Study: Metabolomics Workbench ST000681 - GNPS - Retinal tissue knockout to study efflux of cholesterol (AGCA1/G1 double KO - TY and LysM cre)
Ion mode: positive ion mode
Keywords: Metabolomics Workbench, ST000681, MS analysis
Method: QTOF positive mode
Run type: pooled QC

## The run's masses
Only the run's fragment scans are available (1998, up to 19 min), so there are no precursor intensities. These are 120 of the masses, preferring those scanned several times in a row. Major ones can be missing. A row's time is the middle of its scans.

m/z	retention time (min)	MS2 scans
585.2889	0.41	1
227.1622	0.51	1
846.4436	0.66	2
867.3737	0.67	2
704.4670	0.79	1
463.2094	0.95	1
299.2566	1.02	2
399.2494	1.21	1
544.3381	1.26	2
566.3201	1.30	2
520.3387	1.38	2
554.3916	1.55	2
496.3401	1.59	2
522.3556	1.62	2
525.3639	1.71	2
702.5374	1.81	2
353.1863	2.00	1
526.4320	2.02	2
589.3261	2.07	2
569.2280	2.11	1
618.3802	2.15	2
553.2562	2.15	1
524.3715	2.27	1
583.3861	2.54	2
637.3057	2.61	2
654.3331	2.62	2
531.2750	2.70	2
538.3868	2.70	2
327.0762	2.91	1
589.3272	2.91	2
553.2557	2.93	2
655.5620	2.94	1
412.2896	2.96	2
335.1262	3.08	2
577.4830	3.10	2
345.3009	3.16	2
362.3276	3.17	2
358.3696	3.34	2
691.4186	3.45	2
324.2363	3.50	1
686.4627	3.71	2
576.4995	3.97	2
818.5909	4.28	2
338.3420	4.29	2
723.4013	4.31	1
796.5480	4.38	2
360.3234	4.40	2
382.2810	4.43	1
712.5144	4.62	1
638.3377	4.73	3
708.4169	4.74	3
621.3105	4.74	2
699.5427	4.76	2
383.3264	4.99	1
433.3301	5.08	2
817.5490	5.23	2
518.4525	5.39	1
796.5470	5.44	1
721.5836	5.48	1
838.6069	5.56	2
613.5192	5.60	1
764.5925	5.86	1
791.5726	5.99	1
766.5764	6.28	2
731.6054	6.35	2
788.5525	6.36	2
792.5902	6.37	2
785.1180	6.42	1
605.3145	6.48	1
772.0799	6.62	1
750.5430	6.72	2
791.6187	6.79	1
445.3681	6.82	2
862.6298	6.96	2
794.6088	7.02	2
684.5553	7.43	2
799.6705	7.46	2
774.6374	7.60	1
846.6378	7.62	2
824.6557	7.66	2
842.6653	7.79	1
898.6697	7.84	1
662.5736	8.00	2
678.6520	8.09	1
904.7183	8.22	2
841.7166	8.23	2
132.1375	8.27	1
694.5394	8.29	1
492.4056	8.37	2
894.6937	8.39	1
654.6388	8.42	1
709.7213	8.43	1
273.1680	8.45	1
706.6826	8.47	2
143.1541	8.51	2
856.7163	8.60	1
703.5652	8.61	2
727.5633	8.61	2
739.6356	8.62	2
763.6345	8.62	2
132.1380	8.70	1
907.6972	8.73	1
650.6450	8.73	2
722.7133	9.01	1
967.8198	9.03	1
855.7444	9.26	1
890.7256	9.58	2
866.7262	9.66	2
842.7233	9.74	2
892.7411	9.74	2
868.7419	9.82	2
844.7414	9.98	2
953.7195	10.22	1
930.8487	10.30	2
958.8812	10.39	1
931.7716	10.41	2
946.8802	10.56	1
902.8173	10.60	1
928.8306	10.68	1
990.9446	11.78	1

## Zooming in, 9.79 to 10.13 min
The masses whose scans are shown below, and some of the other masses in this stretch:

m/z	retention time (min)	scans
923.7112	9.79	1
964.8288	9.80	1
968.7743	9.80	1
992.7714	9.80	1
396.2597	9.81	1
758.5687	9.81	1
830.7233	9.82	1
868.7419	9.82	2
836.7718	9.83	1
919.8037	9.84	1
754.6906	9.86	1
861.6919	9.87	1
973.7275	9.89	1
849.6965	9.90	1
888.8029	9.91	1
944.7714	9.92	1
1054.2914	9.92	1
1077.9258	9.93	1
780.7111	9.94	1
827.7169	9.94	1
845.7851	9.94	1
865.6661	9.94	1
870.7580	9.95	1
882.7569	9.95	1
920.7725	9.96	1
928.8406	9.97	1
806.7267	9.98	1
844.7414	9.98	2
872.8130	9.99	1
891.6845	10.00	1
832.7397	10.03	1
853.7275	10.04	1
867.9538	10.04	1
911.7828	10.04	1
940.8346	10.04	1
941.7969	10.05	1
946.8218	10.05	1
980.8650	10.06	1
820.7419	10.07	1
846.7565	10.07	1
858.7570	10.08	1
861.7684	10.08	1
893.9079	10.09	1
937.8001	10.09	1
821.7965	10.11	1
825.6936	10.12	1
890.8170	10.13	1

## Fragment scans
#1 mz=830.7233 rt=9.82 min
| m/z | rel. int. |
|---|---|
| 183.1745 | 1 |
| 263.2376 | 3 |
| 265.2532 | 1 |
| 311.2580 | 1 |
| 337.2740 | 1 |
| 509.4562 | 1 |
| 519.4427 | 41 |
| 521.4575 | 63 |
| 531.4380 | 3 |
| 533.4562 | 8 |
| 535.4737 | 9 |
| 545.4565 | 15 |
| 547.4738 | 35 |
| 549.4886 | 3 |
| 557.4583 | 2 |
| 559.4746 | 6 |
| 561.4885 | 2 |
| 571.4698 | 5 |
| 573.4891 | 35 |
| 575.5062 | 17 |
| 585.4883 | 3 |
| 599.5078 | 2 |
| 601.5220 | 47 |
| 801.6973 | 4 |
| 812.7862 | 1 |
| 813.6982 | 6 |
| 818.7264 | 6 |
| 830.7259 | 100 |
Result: Level 3: TG 49:4 | C52H92O6 | [M+NH4]+. Sum composition; the individual chains are not resolved.
Peaks: 263.2376 C18H31O+; 519.4427 C33H59O4+; 521.4575 C33H61O4+; 531.4380 C34H59O4+; 533.4562 C34H61O4+; 535.4737 C34H63O4+; 545.4565 C35H61O4+; 547.4738 C35H63O4+; 549.4886 C35H65O4+; 559.4746 C36H63O4+; 571.4698 C37H63O4+; 573.4891 C37H65O4+; 575.5062 C37H67O4+; 585.4883 C38H65O4+; 601.5220 C39H69O4+; 801.6973 C51H93O6+ loss of CH3N; 813.6982 C52H93O6+ loss of NH3; 830.7259 C52H96NO6+ precursor

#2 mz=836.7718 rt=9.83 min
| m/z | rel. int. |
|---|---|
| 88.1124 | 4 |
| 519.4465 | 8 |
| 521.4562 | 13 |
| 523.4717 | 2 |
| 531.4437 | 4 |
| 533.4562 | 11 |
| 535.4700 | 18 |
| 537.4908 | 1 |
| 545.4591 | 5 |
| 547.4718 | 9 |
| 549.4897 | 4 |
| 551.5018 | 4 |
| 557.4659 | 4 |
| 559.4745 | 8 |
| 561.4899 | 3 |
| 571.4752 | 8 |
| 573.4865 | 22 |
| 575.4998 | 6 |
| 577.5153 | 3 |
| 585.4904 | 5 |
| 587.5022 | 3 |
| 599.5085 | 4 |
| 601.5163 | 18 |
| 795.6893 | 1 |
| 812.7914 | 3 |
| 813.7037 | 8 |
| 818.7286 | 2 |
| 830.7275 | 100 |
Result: Best ion formula, uncertain: C52H102NO6+. Much of the strong signal is not assigned to this ion.

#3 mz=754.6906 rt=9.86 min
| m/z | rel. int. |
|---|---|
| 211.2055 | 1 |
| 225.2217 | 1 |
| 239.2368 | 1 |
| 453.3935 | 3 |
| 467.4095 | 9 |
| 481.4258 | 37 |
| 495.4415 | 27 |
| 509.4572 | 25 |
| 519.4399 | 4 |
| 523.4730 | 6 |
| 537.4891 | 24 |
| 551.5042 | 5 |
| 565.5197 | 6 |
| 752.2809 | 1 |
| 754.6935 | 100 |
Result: Lipid: TG 43:0 (C46H88O6, [M+NH4]+).
Peaks: 453.3935 C28H53O4+; 467.4095 C29H55O4+; 481.4258 C30H57O4+; 495.4415 C31H59O4+; 509.4572 C32H61O4+; 523.4730 C33H63O4+; 537.4891 C34H65O4+; 551.5042 C35H67O4+; 565.5197 C36H69O4+; 754.6935 C46H92NO6+ precursor

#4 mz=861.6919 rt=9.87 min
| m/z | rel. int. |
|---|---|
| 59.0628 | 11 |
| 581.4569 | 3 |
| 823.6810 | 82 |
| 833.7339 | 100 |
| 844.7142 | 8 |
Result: Best ion formula, uncertain: C54H94NaO6+. Another ion of the same compound would help confirm this.

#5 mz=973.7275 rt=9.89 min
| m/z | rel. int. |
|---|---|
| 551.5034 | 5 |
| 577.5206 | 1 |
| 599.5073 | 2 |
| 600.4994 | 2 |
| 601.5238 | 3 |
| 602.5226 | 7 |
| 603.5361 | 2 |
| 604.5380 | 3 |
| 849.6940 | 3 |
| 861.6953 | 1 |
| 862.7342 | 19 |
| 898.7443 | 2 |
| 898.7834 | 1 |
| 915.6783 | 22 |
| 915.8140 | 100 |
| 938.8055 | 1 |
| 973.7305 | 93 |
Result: The ion is C63H98NaO6+. This scan alone may not settle the call.

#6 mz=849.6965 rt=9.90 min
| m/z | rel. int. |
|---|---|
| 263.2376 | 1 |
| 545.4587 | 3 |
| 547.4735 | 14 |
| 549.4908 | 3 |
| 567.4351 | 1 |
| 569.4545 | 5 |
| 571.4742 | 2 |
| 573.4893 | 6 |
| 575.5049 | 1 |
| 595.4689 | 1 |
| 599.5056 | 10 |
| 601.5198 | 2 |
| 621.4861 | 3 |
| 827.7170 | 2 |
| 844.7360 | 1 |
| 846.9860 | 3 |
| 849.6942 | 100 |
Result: Best ion formula, uncertain: C53H94NaO6+.
Peaks: 263.2376 C18H31O+; 545.4587 C35H61O4+; 547.4735 C35H63O4+; 549.4908 C35H65O4+; 567.4351 C35H60NaO4+; 571.4742 C37H63O4+; 573.4893 C37H65O4+; 575.5049 C37H67O4+; 599.5056 C39H67O4+; 621.4861 C39H66NaO4+; 849.6942 C53H94NaO6+ precursor

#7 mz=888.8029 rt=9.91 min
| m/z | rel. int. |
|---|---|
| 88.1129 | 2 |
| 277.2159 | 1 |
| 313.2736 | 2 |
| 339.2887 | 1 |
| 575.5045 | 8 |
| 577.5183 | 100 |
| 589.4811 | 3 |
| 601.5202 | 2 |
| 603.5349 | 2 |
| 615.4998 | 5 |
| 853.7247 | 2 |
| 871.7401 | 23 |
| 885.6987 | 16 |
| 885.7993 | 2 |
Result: C56H106NO6+; most likely C56H102O6 as [M+NH4]+. No structure assigned.
Peaks: 575.5045 C37H67O4+; 577.5183 C37H69O4+

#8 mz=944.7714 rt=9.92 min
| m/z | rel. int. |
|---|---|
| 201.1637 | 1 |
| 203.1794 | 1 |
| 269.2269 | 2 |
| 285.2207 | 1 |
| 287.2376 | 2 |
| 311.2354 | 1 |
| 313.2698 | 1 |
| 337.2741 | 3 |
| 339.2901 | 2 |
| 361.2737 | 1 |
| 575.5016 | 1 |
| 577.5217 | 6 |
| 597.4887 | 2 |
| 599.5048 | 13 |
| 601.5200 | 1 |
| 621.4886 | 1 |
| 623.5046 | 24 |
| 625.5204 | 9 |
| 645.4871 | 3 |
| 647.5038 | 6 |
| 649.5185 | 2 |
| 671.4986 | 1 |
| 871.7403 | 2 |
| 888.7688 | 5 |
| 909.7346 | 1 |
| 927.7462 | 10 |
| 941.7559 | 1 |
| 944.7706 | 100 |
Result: The ion is C61H102NO6+.
Peaks: 203.1794 C15H23+; 269.2269 C20H29+; 287.2376 C20H31O+; 337.2741 C21H37O3+; 339.2901 C21H39O3+; 597.4887 C39H65O4+; 599.5048 C39H67O4+; 621.4886 C41H65O4+; 623.5046 C41H67O4+; 625.5204 C41H69O4+; 645.4871 C43H65O4+; 647.5038 C43H67O4+; 649.5185 C43H69O4+; 671.4986 C45H67O4+; 909.7346 C61H97O5+ loss of H2O + NH3; 927.7462 C61H99O6+ loss of NH3; 944.7706 C61H102NO6+ precursor

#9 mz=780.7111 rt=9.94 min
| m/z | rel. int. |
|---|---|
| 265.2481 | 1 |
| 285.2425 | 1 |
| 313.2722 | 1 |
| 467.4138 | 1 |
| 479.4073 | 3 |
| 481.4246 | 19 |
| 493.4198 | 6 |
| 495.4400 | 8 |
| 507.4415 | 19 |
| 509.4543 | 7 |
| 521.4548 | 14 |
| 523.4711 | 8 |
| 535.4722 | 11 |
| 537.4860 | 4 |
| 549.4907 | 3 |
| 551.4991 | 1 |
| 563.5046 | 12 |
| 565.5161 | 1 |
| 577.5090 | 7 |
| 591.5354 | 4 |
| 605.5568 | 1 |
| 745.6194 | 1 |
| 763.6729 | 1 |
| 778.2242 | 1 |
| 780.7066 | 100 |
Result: The ion is C48H94NO6+.
Peaks: 479.4073 C30H55O4+; 481.4246 C30H57O4+; 495.4400 C31H59O4+; 507.4415 C32H59O4+; 509.4543 C32H61O4+; 521.4548 C33H61O4+; 523.4711 C33H63O4+; 535.4722 C34H63O4+; 537.4860 C34H65O4+; 549.4907 C35H65O4+; 551.4991 C35H67O4+; 563.5046 C36H67O4+; 565.5161 C36H69O4+; 577.5090 C36H67NO4+•; 591.5354 C38H71O4+; 780.7066 C48H94NO6+ precursor

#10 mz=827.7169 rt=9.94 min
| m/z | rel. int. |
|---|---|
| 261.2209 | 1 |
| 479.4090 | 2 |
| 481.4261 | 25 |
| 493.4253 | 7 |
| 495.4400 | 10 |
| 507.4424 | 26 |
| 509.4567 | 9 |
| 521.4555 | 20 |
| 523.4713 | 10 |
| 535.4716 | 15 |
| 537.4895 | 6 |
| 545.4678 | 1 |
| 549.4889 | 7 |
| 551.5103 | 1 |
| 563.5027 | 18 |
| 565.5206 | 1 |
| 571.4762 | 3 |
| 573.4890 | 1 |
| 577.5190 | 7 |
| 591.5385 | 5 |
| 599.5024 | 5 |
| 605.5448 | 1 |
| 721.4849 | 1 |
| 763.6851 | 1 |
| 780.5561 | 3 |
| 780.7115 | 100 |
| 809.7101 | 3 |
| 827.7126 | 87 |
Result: Best ion formula, uncertain: C53H95O6+.
Peaks: 481.4261 C30H57O4+; 493.4253 C31H57O4+; 495.4400 C31H59O4+; 507.4424 C32H59O4+; 509.4567 C32H61O4+; 521.4555 C33H61O4+; 523.4713 C33H63O4+; 535.4716 C34H63O4+; 537.4895 C34H65O4+; 549.4889 C35H65O4+; 563.5027 C36H67O4+; 577.5190 C37H69O4+; 599.5024 C39H67O4+; 827.7126 C53H95O6+ precursor

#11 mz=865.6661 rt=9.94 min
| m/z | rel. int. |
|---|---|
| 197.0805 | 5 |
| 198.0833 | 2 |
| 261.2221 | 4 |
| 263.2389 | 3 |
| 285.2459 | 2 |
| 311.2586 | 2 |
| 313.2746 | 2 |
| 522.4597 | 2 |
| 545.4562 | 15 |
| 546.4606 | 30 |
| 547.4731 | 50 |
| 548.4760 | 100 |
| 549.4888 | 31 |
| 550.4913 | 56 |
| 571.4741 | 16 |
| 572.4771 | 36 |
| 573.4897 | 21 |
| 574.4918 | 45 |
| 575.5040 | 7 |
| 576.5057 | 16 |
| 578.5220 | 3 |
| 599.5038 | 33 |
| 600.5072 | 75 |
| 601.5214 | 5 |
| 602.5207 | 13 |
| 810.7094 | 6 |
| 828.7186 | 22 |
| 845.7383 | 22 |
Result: Best ion formula, uncertain: C53H94KO6+.
Peaks: 197.0805 C10H13O4+; 545.4562 C35H61O4+; 546.4606 C35H62O4+•; 547.4731 C35H63O4+; 548.4760 C35H64O4+•; 549.4888 C35H65O4+; 571.4741 C37H63O4+; 572.4771 C37H64O4+•; 573.4897 C37H65O4+; 574.4918 C37H66O4+•; 575.5040 C37H67O4+; 576.5057 C39H69K+•; 599.5038 C39H67O4+; 600.5072 C39H68O4+•; 601.5214 C39H69O4+; 602.5207 C41H71K+•

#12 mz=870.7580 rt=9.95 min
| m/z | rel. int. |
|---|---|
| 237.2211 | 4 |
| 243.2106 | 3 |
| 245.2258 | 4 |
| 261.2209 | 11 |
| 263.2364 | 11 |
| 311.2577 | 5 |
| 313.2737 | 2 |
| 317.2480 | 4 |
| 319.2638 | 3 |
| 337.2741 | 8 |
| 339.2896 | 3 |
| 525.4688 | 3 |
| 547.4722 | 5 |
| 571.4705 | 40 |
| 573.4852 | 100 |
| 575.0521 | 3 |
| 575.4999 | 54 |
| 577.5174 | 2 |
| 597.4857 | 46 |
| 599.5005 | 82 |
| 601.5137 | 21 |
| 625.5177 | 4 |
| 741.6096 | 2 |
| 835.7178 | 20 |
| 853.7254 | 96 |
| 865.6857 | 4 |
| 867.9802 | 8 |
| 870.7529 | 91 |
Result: triacylglycerol; TG 52:5; C55H96O6; [M+NH4]+.
Peaks: 245.2258 C18H29+; 261.2209 C18H29O+; 263.2364 C18H31O+; 311.2577 C19H35O3+; 337.2741 C21H37O3+; 547.4722 C35H63O4+; 571.4705 C37H63O4+; 573.4852 C37H65O4+; 575.4999 C37H67O4+; 597.4857 C39H65O4+; 599.5005 C39H67O4+; 835.7178 C55H95O5+ loss of H2O + NH3; 853.7254 C55H97O6+ loss of NH3; 870.7529 C55H100NO6+ precursor

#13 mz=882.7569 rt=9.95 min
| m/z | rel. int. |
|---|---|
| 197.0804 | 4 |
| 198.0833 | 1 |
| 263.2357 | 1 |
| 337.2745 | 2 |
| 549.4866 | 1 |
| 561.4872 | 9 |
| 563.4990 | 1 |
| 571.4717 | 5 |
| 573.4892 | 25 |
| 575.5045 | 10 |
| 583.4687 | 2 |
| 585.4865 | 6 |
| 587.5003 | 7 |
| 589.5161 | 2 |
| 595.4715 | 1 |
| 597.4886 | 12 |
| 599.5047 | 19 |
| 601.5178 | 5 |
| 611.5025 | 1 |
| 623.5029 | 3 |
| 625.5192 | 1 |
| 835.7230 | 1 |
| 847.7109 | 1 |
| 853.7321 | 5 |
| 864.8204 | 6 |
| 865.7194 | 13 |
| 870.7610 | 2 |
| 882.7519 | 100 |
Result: The ion is C56H100NO6+. Class: Glycerolipids.
Peaks: 197.0804 C10H13O4+; 263.2357 C18H31O+; 337.2745 C21H37O3+; 549.4866 C35H65O4+; 561.4872 C36H65O4+; 563.4990 C36H67O4+; 571.4717 C37H63O4+; 573.4892 C37H65O4+; 575.5045 C37H67O4+; 583.4687 C38H63O4+; 585.4865 C38H65O4+; 587.5003 C38H67O4+; 589.5161 C38H69O4+; 595.4715 C39H63O4+; 597.4886 C39H65O4+; 599.5047 C39H67O4+; 601.5178 C39H69O4+; 611.5025 C40H67O4+; 623.5029 C41H67O4+; 625.5192 C41H69O4+; 847.7109 C56H95O5+ loss of H2O + NH3; 853.7321 C55H97O6+ loss of CH3N; 882.7519 C56H100NO6+ precursor

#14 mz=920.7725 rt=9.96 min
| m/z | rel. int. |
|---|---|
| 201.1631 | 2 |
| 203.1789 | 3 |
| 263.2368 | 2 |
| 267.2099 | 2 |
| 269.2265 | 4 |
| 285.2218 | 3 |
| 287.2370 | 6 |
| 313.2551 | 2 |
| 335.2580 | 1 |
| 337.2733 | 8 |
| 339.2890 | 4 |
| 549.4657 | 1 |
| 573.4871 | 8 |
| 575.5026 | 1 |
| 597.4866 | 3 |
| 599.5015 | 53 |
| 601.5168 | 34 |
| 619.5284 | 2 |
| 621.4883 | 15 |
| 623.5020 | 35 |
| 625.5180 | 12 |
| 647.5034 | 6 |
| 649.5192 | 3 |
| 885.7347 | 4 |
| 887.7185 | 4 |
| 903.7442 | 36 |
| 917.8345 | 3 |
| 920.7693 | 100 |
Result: triacylglycerol; TG 56:8; C59H98O6; [M+NH4]+.
Peaks: 203.1789 C15H23+; 269.2265 C20H29+; 285.2218 C20H29O+; 287.2370 C20H31O+; 337.2733 C21H37O3+; 339.2890 C21H39O3+; 573.4871 C37H65O4+; 597.4866 C39H65O4+; 599.5015 C39H67O4+; 601.5168 C39H69O4+; 621.4883 C41H65O4+; 623.5020 C41H67O4+; 625.5180 C41H69O4+; 647.5034 C43H67O4+; 649.5192 C43H69O4+; 885.7347 C59H97O5+ loss of H2O + NH3; 903.7442 C59H99O6+ loss of NH3; 920.7693 C59H102NO6+ precursor

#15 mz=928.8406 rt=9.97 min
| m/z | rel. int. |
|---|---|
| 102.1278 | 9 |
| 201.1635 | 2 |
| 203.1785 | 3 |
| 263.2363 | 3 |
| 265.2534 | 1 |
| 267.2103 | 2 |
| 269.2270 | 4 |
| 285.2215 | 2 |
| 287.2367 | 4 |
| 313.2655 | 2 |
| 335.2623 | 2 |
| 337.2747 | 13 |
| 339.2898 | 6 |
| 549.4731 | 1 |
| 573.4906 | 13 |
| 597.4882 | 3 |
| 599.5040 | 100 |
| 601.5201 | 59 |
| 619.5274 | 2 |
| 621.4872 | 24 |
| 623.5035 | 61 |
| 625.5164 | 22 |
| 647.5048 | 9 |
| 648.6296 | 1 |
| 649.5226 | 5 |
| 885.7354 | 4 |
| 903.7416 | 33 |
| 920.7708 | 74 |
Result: The ion is C59H110NO6+. This scan alone may not settle the call.

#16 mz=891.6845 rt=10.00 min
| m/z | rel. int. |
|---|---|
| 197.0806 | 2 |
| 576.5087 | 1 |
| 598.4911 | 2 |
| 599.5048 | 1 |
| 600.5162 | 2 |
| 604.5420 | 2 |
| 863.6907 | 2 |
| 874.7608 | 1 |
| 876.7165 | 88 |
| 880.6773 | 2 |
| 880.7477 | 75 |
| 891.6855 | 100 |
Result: Comes out with scan 12, and the two masses fit one molecule, C55H96O6, as [M+NH4]+ there and [M+K]+ here. That would make the ion C55H96KO6+.

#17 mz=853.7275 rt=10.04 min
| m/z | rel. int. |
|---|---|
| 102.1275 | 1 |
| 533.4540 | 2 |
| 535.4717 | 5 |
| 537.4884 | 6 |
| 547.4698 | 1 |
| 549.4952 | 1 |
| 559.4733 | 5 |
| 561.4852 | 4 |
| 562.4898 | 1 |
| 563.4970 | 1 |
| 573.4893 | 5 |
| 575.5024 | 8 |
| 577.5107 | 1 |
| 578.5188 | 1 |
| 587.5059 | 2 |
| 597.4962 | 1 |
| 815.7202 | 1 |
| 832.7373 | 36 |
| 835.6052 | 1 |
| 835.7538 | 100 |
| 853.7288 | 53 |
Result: Best ion formula, uncertain: C55H97O6+. Another ion of the same compound would help confirm this. Much of the strong signal is not assigned to this ion.

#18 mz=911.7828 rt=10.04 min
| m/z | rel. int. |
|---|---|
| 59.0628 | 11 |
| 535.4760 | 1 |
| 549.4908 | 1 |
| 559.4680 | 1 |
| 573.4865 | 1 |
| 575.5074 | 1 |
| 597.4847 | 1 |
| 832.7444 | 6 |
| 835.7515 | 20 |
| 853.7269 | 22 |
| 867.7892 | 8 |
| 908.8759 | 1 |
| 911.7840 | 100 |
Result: Best ion formula, uncertain: C57H103N2O6+. Another ion of the same compound would help confirm this.
Peaks: 853.7269 C55H97O6+ loss of C2H6N2; 867.7892 C56H103N2O4+ loss of CO2; 911.7840 C57H103N2O6+ precursor

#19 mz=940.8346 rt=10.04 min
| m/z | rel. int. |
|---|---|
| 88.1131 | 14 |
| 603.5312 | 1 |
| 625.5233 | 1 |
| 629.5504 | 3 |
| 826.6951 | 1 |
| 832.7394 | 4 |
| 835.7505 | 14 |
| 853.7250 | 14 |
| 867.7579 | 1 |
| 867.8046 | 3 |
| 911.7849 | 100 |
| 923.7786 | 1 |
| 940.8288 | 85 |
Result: Best ion formula, uncertain: C60H110NO6+. This scan alone may not settle the call.

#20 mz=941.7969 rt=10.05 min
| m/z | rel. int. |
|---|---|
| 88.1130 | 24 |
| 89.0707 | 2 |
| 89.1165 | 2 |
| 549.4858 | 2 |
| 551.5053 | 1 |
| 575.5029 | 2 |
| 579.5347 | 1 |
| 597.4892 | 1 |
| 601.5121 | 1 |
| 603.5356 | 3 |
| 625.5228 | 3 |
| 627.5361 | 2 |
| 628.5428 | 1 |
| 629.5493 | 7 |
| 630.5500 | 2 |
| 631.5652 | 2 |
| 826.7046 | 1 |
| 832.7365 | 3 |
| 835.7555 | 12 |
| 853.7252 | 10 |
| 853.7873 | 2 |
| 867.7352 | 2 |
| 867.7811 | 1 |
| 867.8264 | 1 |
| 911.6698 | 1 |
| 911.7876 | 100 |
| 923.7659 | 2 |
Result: Best ion formula, uncertain: C63H105O5+.
Peaks: 629.5493 C41H73O4+; 835.7555 C56H99O4+; 853.7252 C62H93O+; 911.7876 C62H103O4+ loss of CH2O

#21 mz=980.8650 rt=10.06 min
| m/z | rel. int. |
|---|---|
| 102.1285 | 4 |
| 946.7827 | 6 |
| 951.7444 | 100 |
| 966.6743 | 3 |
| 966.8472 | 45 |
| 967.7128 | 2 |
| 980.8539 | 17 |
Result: Best ion formula, uncertain: C63H114NO6+. Much of the strong signal is not assigned to this ion.

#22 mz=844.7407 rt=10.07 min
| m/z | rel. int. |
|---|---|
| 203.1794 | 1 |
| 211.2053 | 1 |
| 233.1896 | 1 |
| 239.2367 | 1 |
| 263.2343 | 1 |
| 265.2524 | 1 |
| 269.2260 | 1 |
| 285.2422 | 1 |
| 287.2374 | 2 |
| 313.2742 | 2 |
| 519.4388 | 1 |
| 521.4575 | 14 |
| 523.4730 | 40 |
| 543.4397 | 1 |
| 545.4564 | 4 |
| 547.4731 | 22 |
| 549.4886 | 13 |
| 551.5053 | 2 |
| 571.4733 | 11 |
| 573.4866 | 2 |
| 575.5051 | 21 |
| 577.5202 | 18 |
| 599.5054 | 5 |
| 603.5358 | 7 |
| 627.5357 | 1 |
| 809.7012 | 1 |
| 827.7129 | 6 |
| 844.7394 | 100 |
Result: Lipid: TG 50:4 (C53H94O6, [M+NH4]+).
Peaks: 287.2374 C20H31O+; 313.2742 C19H37O3+; 521.4575 C33H61O4+; 523.4730 C33H63O4+; 545.4564 C35H61O4+; 547.4731 C35H63O4+; 549.4886 C35H65O4+; 571.4733 C37H63O4+; 573.4866 C37H65O4+; 575.5051 C37H67O4+; 577.5202 C37H69O4+; 599.5054 C39H67O4+; 603.5358 C39H71O4+; 827.7129 C53H95O6+ loss of NH3; 844.7394 C53H98NO6+ precursor

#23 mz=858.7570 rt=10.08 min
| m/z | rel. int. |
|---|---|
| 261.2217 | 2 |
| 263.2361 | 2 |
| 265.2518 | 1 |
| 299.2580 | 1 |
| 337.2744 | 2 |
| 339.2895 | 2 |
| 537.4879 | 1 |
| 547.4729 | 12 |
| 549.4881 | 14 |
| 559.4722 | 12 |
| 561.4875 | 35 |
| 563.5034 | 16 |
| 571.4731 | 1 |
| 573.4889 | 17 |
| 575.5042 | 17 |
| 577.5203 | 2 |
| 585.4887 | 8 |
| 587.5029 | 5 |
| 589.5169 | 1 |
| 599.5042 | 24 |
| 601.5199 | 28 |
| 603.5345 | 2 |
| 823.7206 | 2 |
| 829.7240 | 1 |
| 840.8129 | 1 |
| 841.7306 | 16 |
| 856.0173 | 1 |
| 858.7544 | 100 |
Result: [M+NH4]+ of TG 51:4, C54H96O6 (rule-based lipid annotation).
Peaks: 261.2217 C18H29O+; 263.2361 C18H31O+; 337.2744 C21H37O3+; 339.2895 C21H39O3+; 547.4729 C35H63O4+; 549.4881 C35H65O4+; 559.4722 C36H63O4+; 561.4875 C36H65O4+; 563.5034 C36H67O4+; 573.4889 C37H65O4+; 575.5042 C37H67O4+; 577.5203 C37H69O4+; 585.4887 C38H65O4+; 587.5029 C38H67O4+; 599.5042 C39H67O4+; 601.5199 C39H69O4+; 603.5345 C39H71O4+; 823.7206 C54H95O5+ loss of H2O + NH3; 841.7306 C54H97O6+ loss of NH3; 858.7544 C54H100NO6+ precursor

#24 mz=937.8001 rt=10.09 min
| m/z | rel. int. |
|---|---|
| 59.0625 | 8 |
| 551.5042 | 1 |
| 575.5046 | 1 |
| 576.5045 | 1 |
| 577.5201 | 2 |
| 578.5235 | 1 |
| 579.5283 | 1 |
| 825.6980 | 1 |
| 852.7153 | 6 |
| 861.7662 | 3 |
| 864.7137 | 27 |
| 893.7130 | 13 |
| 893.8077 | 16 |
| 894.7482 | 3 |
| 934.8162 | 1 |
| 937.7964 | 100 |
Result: Best ion formula, uncertain: C59H105N2O6+. Another ion of the same compound would help confirm this.
Peaks: 577.5201 C37H69O4+; 864.7137 C56H96O6+•; 893.8077 C58H105N2O4+ loss of CO2; 894.7482 C57H100NO6+ loss of C2H5N; 937.7964 C59H105N2O6+ precursor

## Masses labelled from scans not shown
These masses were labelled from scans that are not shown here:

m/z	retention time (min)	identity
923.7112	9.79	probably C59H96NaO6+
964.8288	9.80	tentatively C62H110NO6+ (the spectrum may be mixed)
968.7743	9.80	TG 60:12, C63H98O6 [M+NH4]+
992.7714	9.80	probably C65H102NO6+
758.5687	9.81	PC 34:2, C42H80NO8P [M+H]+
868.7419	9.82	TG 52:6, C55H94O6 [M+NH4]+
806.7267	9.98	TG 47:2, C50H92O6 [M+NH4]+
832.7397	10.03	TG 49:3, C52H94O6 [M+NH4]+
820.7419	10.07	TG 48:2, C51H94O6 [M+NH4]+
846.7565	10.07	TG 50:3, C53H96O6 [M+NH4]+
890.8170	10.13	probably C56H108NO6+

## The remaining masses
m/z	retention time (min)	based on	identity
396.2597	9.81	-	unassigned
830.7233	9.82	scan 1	TG 49:4, C52H92O6 [M+NH4]+
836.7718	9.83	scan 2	tentatively C52H102NO6+ (the spectrum may be mixed)
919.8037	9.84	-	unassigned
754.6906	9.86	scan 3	TG 43:0, C46H88O6 [M+NH4]+
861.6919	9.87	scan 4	tentatively C54H94NaO6+
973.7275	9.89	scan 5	probably C63H98NaO6+
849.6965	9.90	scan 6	tentatively C53H94NaO6+
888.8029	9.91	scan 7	probably C56H102O6 [M+NH4]+
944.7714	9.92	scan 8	C61H102NO6+
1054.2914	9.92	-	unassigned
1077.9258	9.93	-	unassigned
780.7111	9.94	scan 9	C48H94NO6+
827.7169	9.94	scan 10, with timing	probably [M+H]+ of the molecule that gives 844.7414 (TG 50:4)
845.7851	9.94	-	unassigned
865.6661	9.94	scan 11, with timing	probably [M+K]+ of the molecule that gives 844.7414 (TG 50:4)
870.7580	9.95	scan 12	TG 52:5, C55H96O6 [M+NH4]+
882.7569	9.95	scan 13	C56H100NO6+
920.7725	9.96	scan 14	TG 56:8, C59H98O6 [M+NH4]+
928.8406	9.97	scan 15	probably C59H110NO6+
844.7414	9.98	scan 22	TG 50:4, C53H94O6 [M+NH4]+
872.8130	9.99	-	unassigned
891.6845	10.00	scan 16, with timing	probably [M+K]+ of the molecule that gives 870.7580 (TG 52:5)
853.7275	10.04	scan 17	tentatively C55H97O6+ (the spectrum may be mixed)
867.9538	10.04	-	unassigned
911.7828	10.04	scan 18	tentatively C57H103N2O6+
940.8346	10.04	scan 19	tentatively C60H110NO6+
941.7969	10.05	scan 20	tentatively C63H105O5+
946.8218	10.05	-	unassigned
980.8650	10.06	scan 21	tentatively C63H114NO6+ (the spectrum may be mixed)
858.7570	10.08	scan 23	TG 51:4, C54H96O6 [M+NH4]+
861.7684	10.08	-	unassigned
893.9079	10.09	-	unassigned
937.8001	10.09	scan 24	tentatively C59H105N2O6+
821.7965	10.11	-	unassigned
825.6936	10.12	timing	probably [M+Na]+ of the molecule that gives 820.7419 (TG 48:2)

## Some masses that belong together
- At 9.95 min, 2 masses probably come from one molecule, TG 52:5 (C55H96O6): 870.7580 [M+NH4]+ and 891.6845 [M+K]+.
- At 9.98 min, 3 masses probably come from one molecule, TG 50:4 (C53H94O6): 844.7414 [M+NH4]+, 827.7169 [M+H]+ and 865.6661 [M+K]+.
- At 10.07 min, 2 masses probably come from one molecule, TG 48:2 (C51H94O6): 820.7419 [M+NH4]+ and 825.6936 [M+Na]+.